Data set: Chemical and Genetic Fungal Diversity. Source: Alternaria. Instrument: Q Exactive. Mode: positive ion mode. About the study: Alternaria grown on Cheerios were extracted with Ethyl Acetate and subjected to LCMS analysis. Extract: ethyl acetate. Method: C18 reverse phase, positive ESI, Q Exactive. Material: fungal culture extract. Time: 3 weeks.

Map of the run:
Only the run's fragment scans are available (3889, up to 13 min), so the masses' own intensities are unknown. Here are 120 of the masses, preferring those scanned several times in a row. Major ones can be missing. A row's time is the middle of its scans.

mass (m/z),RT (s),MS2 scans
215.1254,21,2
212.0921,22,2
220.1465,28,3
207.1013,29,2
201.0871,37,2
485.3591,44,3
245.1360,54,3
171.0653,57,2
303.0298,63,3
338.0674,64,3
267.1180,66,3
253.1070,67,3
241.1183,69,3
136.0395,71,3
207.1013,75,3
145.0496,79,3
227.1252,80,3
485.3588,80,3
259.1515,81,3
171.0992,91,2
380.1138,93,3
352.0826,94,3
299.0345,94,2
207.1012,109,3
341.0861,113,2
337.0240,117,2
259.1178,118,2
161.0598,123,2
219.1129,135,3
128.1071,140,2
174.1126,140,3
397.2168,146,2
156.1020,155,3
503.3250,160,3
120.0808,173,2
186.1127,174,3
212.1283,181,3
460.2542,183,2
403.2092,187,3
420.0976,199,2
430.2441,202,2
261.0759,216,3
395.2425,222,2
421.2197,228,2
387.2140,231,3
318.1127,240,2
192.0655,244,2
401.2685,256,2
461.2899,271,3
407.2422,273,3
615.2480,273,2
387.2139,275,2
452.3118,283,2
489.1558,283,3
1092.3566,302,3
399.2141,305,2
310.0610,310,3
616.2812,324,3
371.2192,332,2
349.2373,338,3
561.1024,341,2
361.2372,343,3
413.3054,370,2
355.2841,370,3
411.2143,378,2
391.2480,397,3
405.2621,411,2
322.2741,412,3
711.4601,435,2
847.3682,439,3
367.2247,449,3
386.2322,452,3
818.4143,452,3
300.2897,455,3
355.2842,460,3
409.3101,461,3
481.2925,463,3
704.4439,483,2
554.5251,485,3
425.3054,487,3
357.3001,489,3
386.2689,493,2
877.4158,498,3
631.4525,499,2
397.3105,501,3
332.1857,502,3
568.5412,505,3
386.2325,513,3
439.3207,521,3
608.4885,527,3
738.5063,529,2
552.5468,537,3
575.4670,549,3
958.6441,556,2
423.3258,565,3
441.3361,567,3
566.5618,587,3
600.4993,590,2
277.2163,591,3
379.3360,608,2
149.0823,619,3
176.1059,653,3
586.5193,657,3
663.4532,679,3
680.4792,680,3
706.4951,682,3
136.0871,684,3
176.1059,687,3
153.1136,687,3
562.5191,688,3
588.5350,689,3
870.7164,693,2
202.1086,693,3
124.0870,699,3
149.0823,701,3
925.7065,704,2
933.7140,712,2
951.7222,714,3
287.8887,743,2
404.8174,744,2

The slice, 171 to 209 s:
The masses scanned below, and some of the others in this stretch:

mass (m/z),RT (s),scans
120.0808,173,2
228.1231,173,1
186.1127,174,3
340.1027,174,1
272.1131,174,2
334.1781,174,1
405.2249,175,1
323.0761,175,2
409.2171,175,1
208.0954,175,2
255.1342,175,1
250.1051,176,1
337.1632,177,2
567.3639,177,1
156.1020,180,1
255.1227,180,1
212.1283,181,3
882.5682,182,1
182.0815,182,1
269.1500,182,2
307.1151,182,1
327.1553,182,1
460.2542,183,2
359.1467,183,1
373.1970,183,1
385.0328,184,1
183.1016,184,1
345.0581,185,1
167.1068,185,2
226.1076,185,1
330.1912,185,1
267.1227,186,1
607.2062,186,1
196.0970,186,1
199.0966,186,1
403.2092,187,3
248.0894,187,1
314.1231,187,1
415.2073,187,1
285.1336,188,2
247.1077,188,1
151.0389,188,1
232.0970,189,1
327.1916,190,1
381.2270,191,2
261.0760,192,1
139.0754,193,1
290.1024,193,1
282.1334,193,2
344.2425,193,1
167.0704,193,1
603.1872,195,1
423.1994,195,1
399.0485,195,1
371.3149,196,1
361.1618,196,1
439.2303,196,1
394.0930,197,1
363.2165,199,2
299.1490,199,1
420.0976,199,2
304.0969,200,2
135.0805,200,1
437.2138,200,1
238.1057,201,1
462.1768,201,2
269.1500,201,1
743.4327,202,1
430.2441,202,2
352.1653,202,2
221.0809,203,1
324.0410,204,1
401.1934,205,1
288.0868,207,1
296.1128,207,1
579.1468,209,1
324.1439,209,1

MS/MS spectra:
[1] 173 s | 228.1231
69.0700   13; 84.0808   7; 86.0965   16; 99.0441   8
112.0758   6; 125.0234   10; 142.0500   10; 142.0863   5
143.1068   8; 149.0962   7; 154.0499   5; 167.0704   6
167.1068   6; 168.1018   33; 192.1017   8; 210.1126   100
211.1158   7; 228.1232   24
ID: Ion C11H18NO4+, likely [M+H]+ of C11H17NO4; structure open.
Peak assignments:
  69.0700: C5H9+
  84.0808: C5H10N+
  86.0965: C5H12N+
  99.0441: C5H7O2+
  112.0758: C6H10NO+
  125.0234: C6H5O3+
  142.0500: C6H8NO3+ (loss of C5H10O)
  142.0863: C7H12NO2+ (loss of C4H6O2)
  143.1068: C8H15O2+ (loss of C3H3NO2)
  149.0962: C10H13O+ (loss of CH5NO3)
  154.0499: C7H8NO3+ (loss of C4H10O)
  167.0704: C9H11O3+ (loss of C2H7NO)
  167.1068: C10H15O2+ (loss of CH3NO2)
  168.1018: C9H14NO2+ (loss of C2H4O2)
  192.1017: C11H14NO2+ (loss of 2 H2O)
  210.1126: C11H16NO3+ (loss of H2O)
  228.1232: C11H18NO4+ (precursor)

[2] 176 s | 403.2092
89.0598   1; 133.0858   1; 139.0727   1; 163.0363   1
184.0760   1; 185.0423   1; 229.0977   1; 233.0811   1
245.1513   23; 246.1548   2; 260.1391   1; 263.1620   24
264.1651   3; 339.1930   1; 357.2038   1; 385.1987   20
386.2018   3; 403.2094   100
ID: Ion C21H32NaO6+, likely [M+Na]+ of C21H32O6; structure open.
Peak assignments:
  163.0363: C7H8NaO3+
  245.1513: C14H22NaO2+
  263.1620: C14H24NaO3+
  385.1987: C21H30NaO5+ (loss of H2O)
  403.2094: C21H32NaO6+ (precursor)

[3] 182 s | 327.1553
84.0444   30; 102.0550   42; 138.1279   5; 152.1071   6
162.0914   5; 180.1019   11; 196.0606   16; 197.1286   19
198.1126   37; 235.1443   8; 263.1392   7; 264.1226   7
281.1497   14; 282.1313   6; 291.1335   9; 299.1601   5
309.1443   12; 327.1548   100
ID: The ion is C15H23N2O6+.
Peak assignments:
  84.0444: C4H6NO+
  102.0550: C4H8NO2+
  138.1279: C9H16N+
  152.1071: C9H14NO+
  162.0914: C10H12NO+
  180.1019: C10H14NO2+
  196.0606: C9H10NO4+
  197.1286: C10H17N2O2+
  198.1126: C10H16NO3+
  235.1443: C13H19N2O2+ (loss of C2H4O4)
  263.1392: C14H19N2O3+ (loss of CH2O2 + H2O)
  264.1226: C14H18NO4+ (loss of CH5NO2)
  281.1497: C14H21N2O4+ (loss of CH2O2)
  291.1335: C15H19N2O4+ (loss of 2 H2O)
  299.1601: C14H23N2O5+ (loss of CO)
  309.1443: C15H21N2O5+ (loss of H2O)
  327.1548: C15H23N2O6+ (precursor)

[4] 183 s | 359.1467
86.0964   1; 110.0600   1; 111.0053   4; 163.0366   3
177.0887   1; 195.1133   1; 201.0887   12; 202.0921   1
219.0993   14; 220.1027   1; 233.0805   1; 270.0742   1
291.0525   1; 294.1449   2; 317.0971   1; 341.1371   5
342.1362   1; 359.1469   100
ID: Ion C18H24NaO6+, likely [M+Na]+ of C18H24O6; structure open.
Peak assignments:
  111.0053: C3H4NaO3+
  163.0366: C7H8NaO3+
  177.0887: C9H14NaO2+
  201.0887: C11H14NaO2+
  219.0993: C11H16NaO3+
  233.0805: C13H13O4+
  341.1371: C18H22NaO5+ (loss of H2O)
  359.1469: C18H24NaO6+ (precursor)

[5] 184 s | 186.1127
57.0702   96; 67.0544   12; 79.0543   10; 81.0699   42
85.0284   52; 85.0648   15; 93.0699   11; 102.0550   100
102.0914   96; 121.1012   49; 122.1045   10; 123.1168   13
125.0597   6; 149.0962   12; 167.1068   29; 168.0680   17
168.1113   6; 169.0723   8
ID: Ion C9H16NO3+, likely [M+H]+ of C9H15NO3; structure open.
Chance of each structure for C9H15NO3 [M+H]+:
  CC(=O)CC(=O)NC(=O)CC(C)C (in silico), p=0.07
  2-methyl-N-(3-oxobutanoyl)butanamide, CCC(C)C(=O)NC(=O)CC(C)=O, p=0.06
  N-(3-oxobutanoyl)pentanamide, CCCCC(=O)NC(=O)CC(C)=O, p=0.04
  none of these, p=0.83
Peak assignments:
  57.0702: C4H9+
  67.0544: C5H7+
  79.0543: C6H7+
  81.0699: C6H9+
  85.0284: C4H5O2+
  85.0648: C5H9O+
  93.0699: C7H9+ (loss of C2H7NO3)
  102.0550: C4H8NO2+ (loss of C5H8O)
  102.0914: C5H12NO+ (loss of C4H4O2)
  125.0597: C7H9O2+ (loss of C2H7NO)

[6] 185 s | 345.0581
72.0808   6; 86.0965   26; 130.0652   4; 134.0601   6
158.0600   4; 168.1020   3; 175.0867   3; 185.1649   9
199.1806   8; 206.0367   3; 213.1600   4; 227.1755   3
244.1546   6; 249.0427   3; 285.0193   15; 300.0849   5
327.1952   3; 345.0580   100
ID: Fragments with one fitting formula: 168.1020 C9H14NO2+, 130.0652 C9H8N+, 86.0965 C5H12N+, 72.0808 C4H10N+.

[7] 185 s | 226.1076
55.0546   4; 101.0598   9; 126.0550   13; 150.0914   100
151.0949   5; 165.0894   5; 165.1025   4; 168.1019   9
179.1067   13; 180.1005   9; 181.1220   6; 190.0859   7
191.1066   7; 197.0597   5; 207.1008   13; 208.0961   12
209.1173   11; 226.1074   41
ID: Ion C11H16NO4+, likely [M+H]+ of C11H15NO4; structure open.
Chance of each structure for C11H15NO4 [M+H]+:
  O=C(O)CCCCn1cccc1C(=O)CO (in silico), p=0.15
  none of these, p=0.85
Peak assignments:
  101.0598: C5H9O2+
  126.0550: C6H8NO2+
  150.0914: C9H12NO+ (loss of C2H4O3)
  168.1019: C9H14NO2+ (loss of C2H2O2)
  190.0859: C11H12NO2+ (loss of 2 H2O)
  208.0961: C11H14NO3+ (loss of H2O)
  226.1074: C11H16NO4+ (precursor)

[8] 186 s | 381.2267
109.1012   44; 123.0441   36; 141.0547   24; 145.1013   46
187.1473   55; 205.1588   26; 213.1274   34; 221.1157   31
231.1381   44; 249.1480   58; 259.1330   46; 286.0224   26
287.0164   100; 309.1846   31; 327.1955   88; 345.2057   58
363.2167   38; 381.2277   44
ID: Elutes with scan 2, and together they fit one molecule, C21H32O6, as [M+Na]+ there and [M+H]+ here. That would make the ion C21H33O6+.
Peak assignments:
  109.1012: C8H13+
  123.0441: C7H7O2+
  141.0547: C7H9O3+
  145.1013: C11H13+
  187.1473: C14H19+
  205.1588: C14H21O+
  231.1381: C15H19O2+
  249.1480: C15H21O3+
  309.1846: C21H25O2+
  327.1955: C21H27O3+ (loss of 3 H2O)
  345.2057: C21H29O4+ (loss of 2 H2O)
  363.2167: C21H31O5+ (loss of H2O)
  381.2277: C21H33O6+ (precursor)

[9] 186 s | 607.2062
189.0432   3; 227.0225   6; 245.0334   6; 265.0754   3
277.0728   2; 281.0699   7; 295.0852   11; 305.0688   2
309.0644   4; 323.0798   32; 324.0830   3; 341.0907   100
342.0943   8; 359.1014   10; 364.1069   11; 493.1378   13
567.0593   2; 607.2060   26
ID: Formula C28H27FN8O7 ([M+H]+), rings plus double bonds: 19. No structure assigned.
Peak assignments:
  281.0699: C12H6FN8+
  295.0852: C13H8FN8+
  359.1014: C14H12FN8O3+
  607.2060: C28H28FN8O7+ (precursor)

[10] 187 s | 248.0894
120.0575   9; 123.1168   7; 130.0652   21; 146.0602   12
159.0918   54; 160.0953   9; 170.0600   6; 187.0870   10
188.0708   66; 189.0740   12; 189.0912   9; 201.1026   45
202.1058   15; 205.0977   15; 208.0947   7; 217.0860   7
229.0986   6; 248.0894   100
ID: Elutes with scan 7, and together they fit one molecule, C11H15NO4, as [M+H]+ there and [M+Na]+ here. The ion is then C11H15NNaO4+.

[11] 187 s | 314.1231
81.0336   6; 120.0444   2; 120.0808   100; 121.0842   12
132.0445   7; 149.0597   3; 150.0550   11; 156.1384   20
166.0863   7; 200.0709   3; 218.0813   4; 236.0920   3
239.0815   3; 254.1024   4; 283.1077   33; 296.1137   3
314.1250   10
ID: Ion C14H20NO7+, likely [M+H]+ of C14H19NO7; structure open.
Chance of each structure for C14H19NO7 [M+H]+:
  O=C(O)C(Cc1ccccc1)NC(=O)C(O)C(O)C(O)CO (in silico), p=0.18
  none of these, p=0.82
Peak assignments:
  81.0336: C5H5O+
  120.0808: C8H10N+
  132.0445: C8H6NO+
  150.0550: C8H8NO2+
  166.0863: C9H12NO2+
  218.0813: C12H12NO3+
  314.1250: C14H20NO7+ (precursor)

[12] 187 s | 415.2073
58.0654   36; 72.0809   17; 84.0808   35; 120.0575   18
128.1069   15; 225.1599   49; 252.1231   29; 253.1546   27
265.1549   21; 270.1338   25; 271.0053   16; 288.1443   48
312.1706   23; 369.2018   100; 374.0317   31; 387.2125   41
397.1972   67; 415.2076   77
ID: Ion C19H31N2O8+, likely [M+H]+ of C19H30N2O8; structure open.
Peak assignments:
  58.0654: C3H8N+
  72.0809: C4H10N+
  84.0808: C5H10N+
  120.0575: C8H8O+•
  128.1069: C7H14NO+
  225.1599: C12H21N2O2+
  252.1231: C13H18NO4+
  253.1546: C13H21N2O3+
  265.1549: C14H21N2O3+
  270.1338: C13H20NO5+
  288.1443: C13H22NO6+
  369.2018: C18H29N2O6+ (loss of CH2O2)
  387.2125: C18H31N2O7+ (loss of CO)
  397.1972: C19H29N2O7+ (loss of H2O)
  415.2076: C19H31N2O8+ (precursor)

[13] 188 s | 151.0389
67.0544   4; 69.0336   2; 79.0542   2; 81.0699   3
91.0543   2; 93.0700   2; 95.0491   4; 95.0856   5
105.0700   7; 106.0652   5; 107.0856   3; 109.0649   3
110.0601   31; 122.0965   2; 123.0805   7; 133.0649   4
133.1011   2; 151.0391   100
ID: The ion is C8H7O3+. A better scan would help confirm this.

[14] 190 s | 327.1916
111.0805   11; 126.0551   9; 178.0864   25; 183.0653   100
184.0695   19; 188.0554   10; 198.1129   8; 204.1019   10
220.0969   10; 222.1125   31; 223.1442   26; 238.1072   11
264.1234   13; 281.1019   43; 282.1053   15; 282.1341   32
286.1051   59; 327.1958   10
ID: Mass differences fit C2H7N to 282.1341. Fragments with one fitting formula: 126.0551 C6H8NO2+, 111.0805 C7H11O+.

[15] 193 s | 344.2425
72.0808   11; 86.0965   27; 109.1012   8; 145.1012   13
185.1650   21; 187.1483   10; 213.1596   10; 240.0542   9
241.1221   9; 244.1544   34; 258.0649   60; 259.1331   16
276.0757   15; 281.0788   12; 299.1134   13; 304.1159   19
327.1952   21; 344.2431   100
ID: Ion formula probably C18H34NO5+. A better scan would help confirm this.

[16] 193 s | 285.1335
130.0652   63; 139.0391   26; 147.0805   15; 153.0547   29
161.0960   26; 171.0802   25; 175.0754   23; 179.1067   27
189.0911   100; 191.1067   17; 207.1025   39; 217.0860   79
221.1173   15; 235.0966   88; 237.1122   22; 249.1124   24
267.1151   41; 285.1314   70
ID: Formula candidates: C14H21O6+ 0.36. Mass differences fit 2 H2O to 249.1124, CH2O2 + H2O to 221.1173. Fragments with one fitting formula: 153.0547 C8H9O3+, 139.0391 C7H7O3+, 130.0652 C9H8N+.

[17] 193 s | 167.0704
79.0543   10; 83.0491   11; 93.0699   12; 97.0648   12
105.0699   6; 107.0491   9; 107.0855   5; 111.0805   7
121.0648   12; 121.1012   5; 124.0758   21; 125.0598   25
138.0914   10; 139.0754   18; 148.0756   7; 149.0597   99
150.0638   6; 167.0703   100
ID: The ion is C9H11O3+.
Peak assignments:
  79.0543: C6H7+ (loss of C3H4O3)
  83.0491: C5H7O+ (loss of C4H4O2)
  93.0699: C7H9+ (loss of C2H2O3)
  97.0648: C6H9O+ (loss of C3H2O2)
  105.0699: C8H9+ (loss of CH2O3)
  107.0491: C7H7O+ (loss of C2H4O2)
  111.0805: C7H11O+ (loss of C2O2)
  121.0648: C8H9O+ (loss of CH2O2)
  125.0598: C7H9O2+ (loss of C2H2O)
  139.0754: C8H11O2+ (loss of CO)
  149.0597: C9H9O2+ (loss of H2O)
  167.0703: C9H11O3+ (precursor)

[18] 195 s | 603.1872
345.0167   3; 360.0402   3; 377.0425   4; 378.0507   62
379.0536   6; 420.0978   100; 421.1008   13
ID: Ion formula probably C28H34NaO13+. What was isolated is the M+2 isotope of that ion.

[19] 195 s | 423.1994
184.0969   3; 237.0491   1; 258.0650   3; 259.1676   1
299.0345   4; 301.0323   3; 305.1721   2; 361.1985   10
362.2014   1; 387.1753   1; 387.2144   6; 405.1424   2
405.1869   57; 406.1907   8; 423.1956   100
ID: Not annotated.

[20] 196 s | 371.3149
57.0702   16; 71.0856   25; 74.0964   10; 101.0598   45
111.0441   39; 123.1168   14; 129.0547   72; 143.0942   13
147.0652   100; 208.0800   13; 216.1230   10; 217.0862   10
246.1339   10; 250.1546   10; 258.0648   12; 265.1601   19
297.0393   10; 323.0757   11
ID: Ion formula probably C22H43O4+.
Peak assignments:
  57.0702: C4H9+
  71.0856: C5H11+
  101.0598: C5H9O2+
  111.0441: C6H7O2+
  123.1168: C9H15+
  129.0547: C6H9O3+
  147.0652: C6H11O4+

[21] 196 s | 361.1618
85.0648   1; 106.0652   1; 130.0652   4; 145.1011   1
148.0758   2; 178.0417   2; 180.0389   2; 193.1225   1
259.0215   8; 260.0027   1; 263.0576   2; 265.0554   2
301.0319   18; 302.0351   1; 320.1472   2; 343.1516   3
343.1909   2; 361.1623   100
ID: The ion is C18H26NaO6+. A better scan would help confirm this.

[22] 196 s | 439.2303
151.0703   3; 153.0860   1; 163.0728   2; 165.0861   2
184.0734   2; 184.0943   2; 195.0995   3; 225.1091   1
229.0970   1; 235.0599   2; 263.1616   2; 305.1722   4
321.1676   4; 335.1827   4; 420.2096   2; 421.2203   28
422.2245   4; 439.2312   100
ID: Ion formula probably C21H36NaO8+.
Peak assignments:
  163.0728: C8H12NaO2+
  195.0995: C9H16NaO3+
  225.1091: C10H18NaO4+
  235.0599: C12H11O5+
  263.1616: C14H24NaO3+
  305.1722: C16H26NaO4+
  321.1676: C16H26NaO5+
  335.1827: C17H28NaO5+
  421.2203: C21H34NaO7+ (loss of H2O)
  439.2312: C21H36NaO8+ (precursor)

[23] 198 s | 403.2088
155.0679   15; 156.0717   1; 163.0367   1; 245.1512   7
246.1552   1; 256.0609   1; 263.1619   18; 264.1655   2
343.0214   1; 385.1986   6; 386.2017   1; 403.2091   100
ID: Ion C21H32NaO6+, likely [M+Na]+ of C21H32O6; structure open.
Peak assignments:
  155.0679: C6H12NaO3+
  163.0367: C7H8NaO3+
  245.1512: C14H22NaO2+
  263.1619: C14H24NaO3+
  385.1986: C21H30NaO5+ (loss of H2O)
  403.2091: C21H32NaO6+ (precursor)

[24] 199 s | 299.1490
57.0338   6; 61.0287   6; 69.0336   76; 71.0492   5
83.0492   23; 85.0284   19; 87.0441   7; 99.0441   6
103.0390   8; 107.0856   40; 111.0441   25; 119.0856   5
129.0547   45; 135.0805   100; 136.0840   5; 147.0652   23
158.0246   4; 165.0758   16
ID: Ion C15H23O6+, likely [M+H]+ of C15H22O6; structure open.
Chance of each structure for C15H22O6 [M+H]+:
  Cc1ccc(C2OCC(O)C(C(O)C(O)CO)O2)cc1C, p=0.14
  Cc1ccc(C2OC(CO)C(O)C(C(O)CO)O2)cc1C, p=0.11
  Cc1ccc(C2OCC(O)C(C(O)C(O)CO)O2)c(C)c1, p=0.05
  none of these, p=0.70
Peak assignments:
  57.0338: C3H5O+
  61.0287: C2H5O2+
  69.0336: C4H5O+
  71.0492: C4H7O+
  83.0492: C5H7O+
  85.0284: C4H5O2+
  87.0441: C4H7O2+
  99.0441: C5H7O2+
  103.0390: C4H7O3+
  107.0856: C8H11+
  111.0441: C6H7O2+
  119.0856: C9H11+
  129.0547: C6H9O3+
  135.0805: C9H11O+
  147.0652: C6H11O4+
  165.0758: C6H13O5+

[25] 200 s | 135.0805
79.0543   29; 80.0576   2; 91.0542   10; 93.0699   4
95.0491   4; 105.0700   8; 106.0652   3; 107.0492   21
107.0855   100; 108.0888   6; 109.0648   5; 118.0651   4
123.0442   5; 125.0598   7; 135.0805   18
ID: The ion is C9H11O+.
Peak assignments:
  79.0543: C6H7+ (loss of C3H4O)
  91.0542: C7H7+ (loss of C2H4O)
  93.0699: C7H9+ (loss of C2H2O)
  105.0700: C8H9+ (loss of CH2O)
  107.0492: C7H7O+ (loss of C2H4)
  107.0855: C8H11+ (loss of CO)
  109.0648: C7H9O+ (loss of C2H2)
  135.0805: C9H11O+ (precursor)

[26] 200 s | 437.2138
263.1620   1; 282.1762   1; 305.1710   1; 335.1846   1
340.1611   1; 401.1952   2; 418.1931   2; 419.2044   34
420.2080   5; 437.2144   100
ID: Ion C21H34NaO8+, likely [M+Na]+ of C21H34O8; structure open.
Peak assignments:
  419.2044: C21H32NaO7+ (loss of H2O)
  437.2144: C21H34NaO8+ (precursor)

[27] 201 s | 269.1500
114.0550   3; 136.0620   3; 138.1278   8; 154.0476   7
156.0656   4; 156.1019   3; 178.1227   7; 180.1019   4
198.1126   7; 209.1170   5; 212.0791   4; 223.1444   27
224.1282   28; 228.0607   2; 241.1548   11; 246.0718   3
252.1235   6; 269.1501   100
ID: Ion formula probably C13H21N2O4+.
Peak assignments:
  114.0550: C5H8NO2+
  138.1278: C9H16N+
  156.0656: C7H10NO3+
  156.1019: C8H14NO2+
  178.1227: C11H16NO+ (loss of C2H5NO3)
  180.1019: C10H14NO2+ (loss of C3H7NO2)
  198.1126: C10H16NO3+ (loss of C3H5NO)
  209.1170: C12H17O3+ (loss of CH4N2O)
  212.0791: C9H12N2O4+•
  223.1444: C12H19N2O2+ (loss of CH2O2)
  224.1282: C12H18NO3+ (loss of CH3NO)
  241.1548: C12H21N2O3+ (loss of CO)
  252.1235: C13H18NO4+ (loss of NH3)
  269.1501: C13H21N2O4+ (precursor)

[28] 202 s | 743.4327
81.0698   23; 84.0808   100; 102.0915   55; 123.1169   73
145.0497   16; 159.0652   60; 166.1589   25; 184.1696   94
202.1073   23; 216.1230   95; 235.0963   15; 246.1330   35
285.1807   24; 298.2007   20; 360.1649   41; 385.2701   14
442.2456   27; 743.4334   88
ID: Formula candidates: C37H63N2O13+ 0.21. Fragments with one fitting formula: 166.1589 C11H20N+, 159.0652 C7H11O4+, 145.0497 C6H9O4+, 123.1169 C9H15+, 102.0915 C5H12NO+, 84.0808 C5H10N+, 81.0698 C6H9+.

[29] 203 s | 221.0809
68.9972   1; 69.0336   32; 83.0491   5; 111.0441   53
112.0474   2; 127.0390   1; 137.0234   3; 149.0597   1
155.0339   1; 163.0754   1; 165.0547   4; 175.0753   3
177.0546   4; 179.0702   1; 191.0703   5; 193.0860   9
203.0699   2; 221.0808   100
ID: The ion is C12H13O4+.
Peak assignments:
  69.0336: C4H5O+
  83.0491: C5H7O+
  111.0441: C6H7O2+
  137.0234: C7H5O3+ (loss of C5H8O)
  165.0547: C9H9O3+ (loss of C3H4O)
  175.0753: C11H11O2+ (loss of CH2O2)
  177.0546: C10H9O3+ (loss of C2H4O)
  191.0703: C11H11O3+ (loss of CH2O)
  193.0860: C11H13O3+ (loss of CO)
  221.0808: C12H13O4+ (precursor)

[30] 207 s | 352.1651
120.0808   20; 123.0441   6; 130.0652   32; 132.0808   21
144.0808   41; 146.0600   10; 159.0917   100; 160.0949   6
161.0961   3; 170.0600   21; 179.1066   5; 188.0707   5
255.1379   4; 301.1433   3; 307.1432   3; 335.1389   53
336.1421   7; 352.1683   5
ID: C20H21N3O3, seen as [M+H]+. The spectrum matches Trp-Phe, NC(Cc1c[nH]c2ccccc12)C(=O)NC(Cc1ccccc1)C(=O)O (MSI level 2). Compound class: Carboxylic acids and derivatives.
Peak assignments:
  120.0808: C8H10N+ phenylalanine immonium
  130.0652: C9H8N+ indolylmethyl (quinolinium)
  132.0808: C9H10N+ (*Cc1c[nH]c2ccccc12)
  144.0808: C10H10N+
  146.0600: C9H8NO+
  159.0917: C10H11N2+ tryptophan immonium
  170.0600: C11H8NO+
  188.0707: C11H10NO2+
  307.1432: C19H19N2O2+ (loss of CH3NO)
  335.1389: C20H19N2O3+ (loss of NH3)
  352.1683: C20H22N3O3+ (precursor)

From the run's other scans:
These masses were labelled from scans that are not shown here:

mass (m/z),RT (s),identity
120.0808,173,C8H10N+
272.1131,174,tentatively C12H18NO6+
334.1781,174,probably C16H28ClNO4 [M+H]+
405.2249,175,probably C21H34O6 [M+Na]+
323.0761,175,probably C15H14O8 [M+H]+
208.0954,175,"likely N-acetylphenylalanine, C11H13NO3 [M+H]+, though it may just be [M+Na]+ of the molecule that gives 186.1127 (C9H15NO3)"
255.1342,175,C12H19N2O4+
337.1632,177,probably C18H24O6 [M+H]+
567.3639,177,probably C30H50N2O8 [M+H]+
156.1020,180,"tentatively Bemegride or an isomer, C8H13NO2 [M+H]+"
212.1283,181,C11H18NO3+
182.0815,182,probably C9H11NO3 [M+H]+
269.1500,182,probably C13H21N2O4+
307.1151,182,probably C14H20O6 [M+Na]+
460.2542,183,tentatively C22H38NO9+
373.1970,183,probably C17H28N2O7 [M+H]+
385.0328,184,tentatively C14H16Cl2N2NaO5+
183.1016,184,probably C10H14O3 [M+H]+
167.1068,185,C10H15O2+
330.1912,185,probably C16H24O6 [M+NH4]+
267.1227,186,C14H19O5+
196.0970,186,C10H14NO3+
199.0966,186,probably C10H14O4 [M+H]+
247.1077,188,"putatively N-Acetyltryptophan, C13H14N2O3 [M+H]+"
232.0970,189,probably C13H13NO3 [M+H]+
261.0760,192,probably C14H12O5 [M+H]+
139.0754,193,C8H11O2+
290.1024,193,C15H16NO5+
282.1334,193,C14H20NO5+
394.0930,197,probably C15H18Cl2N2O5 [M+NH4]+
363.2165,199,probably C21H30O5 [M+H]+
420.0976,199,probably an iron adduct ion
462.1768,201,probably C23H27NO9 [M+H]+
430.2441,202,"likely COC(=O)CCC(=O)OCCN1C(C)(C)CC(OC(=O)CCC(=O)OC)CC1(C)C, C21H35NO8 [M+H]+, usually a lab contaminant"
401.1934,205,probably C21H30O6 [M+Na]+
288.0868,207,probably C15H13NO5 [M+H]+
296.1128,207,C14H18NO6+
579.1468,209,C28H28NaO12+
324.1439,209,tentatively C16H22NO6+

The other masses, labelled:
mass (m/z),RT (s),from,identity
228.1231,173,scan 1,probably C11H17NO4 [M+H]+
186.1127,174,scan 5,probably C9H15NO3 [M+H]+
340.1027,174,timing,probably [M+NH4]+ of the molecule that gives 323.0761 (C15H14O8)
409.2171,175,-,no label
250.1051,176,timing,probably [M+Na]+ of the molecule that gives 228.1231 (C11H17NO4)
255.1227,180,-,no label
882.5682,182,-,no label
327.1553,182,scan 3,C15H23N2O6+
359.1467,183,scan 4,probably C18H24O6 [M+Na]+
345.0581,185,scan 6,no label
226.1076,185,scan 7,probably C11H15NO4 [M+H]+
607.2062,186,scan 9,probably C28H27FN8O7 [M+H]+
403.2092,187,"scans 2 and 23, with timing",probably [M+Na]+ of the molecule that gives 381.2270 (C21H32O6)
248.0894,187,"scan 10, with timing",probably [M+Na]+ of the molecule that gives 226.1076 (C11H15NO4)
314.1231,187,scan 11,probably C14H19NO7 [M+H]+
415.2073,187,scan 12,probably C19H30N2O8 [M+H]+
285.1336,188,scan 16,no label
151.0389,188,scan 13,probably C8H7O3+
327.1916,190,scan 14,no label
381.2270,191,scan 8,probably C21H32O6 [M+H]+
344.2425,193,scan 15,tentatively C18H34NO5+
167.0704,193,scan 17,C9H11O3+
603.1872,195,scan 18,perhaps an isotope peak of C28H34NaO13+
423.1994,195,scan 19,no label
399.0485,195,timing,probably [M+Na]+ of the molecule that gives 394.0930 (C15H18Cl2N2O5)
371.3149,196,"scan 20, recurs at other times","tentatively C22H43O4+ (perhaps background, or a peak's tail)"
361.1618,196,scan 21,probably C18H26NaO6+
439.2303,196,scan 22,tentatively C21H36NaO8+
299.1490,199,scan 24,probably C15H22O6 [M+H]+
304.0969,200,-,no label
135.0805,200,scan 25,C9H11O+
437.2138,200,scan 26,probably C21H34O8 [M+Na]+
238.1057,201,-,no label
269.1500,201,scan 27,tentatively C13H21N2O4+
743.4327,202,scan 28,no label
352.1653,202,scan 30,"putatively Trp-Phe, C20H21N3O3 [M+H]+"
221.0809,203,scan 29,C12H13O4+
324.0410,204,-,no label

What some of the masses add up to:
- At 173 s, 2 masses probably come from one molecule, C11H17NO4: 228.1231 [M+H]+ and 250.1051 [M+Na]+.
- At 175 s, 2 masses probably come from one molecule, C15H14O8: 323.0761 [M+H]+ and 340.1027 [M+NH4]+.
- At 185 s, 2 masses probably come from one molecule, C11H15NO4: 226.1076 [M+H]+ and 248.0894 [M+Na]+.
- At 191 s, 2 masses probably come from one molecule, C21H32O6: 381.2270 [M+H]+ and 403.2092 [M+Na]+.
- At 197 s, 2 masses probably come from one molecule, C15H18Cl2N2O5: 394.0930 [M+NH4]+ and 399.0485 [M+Na]+.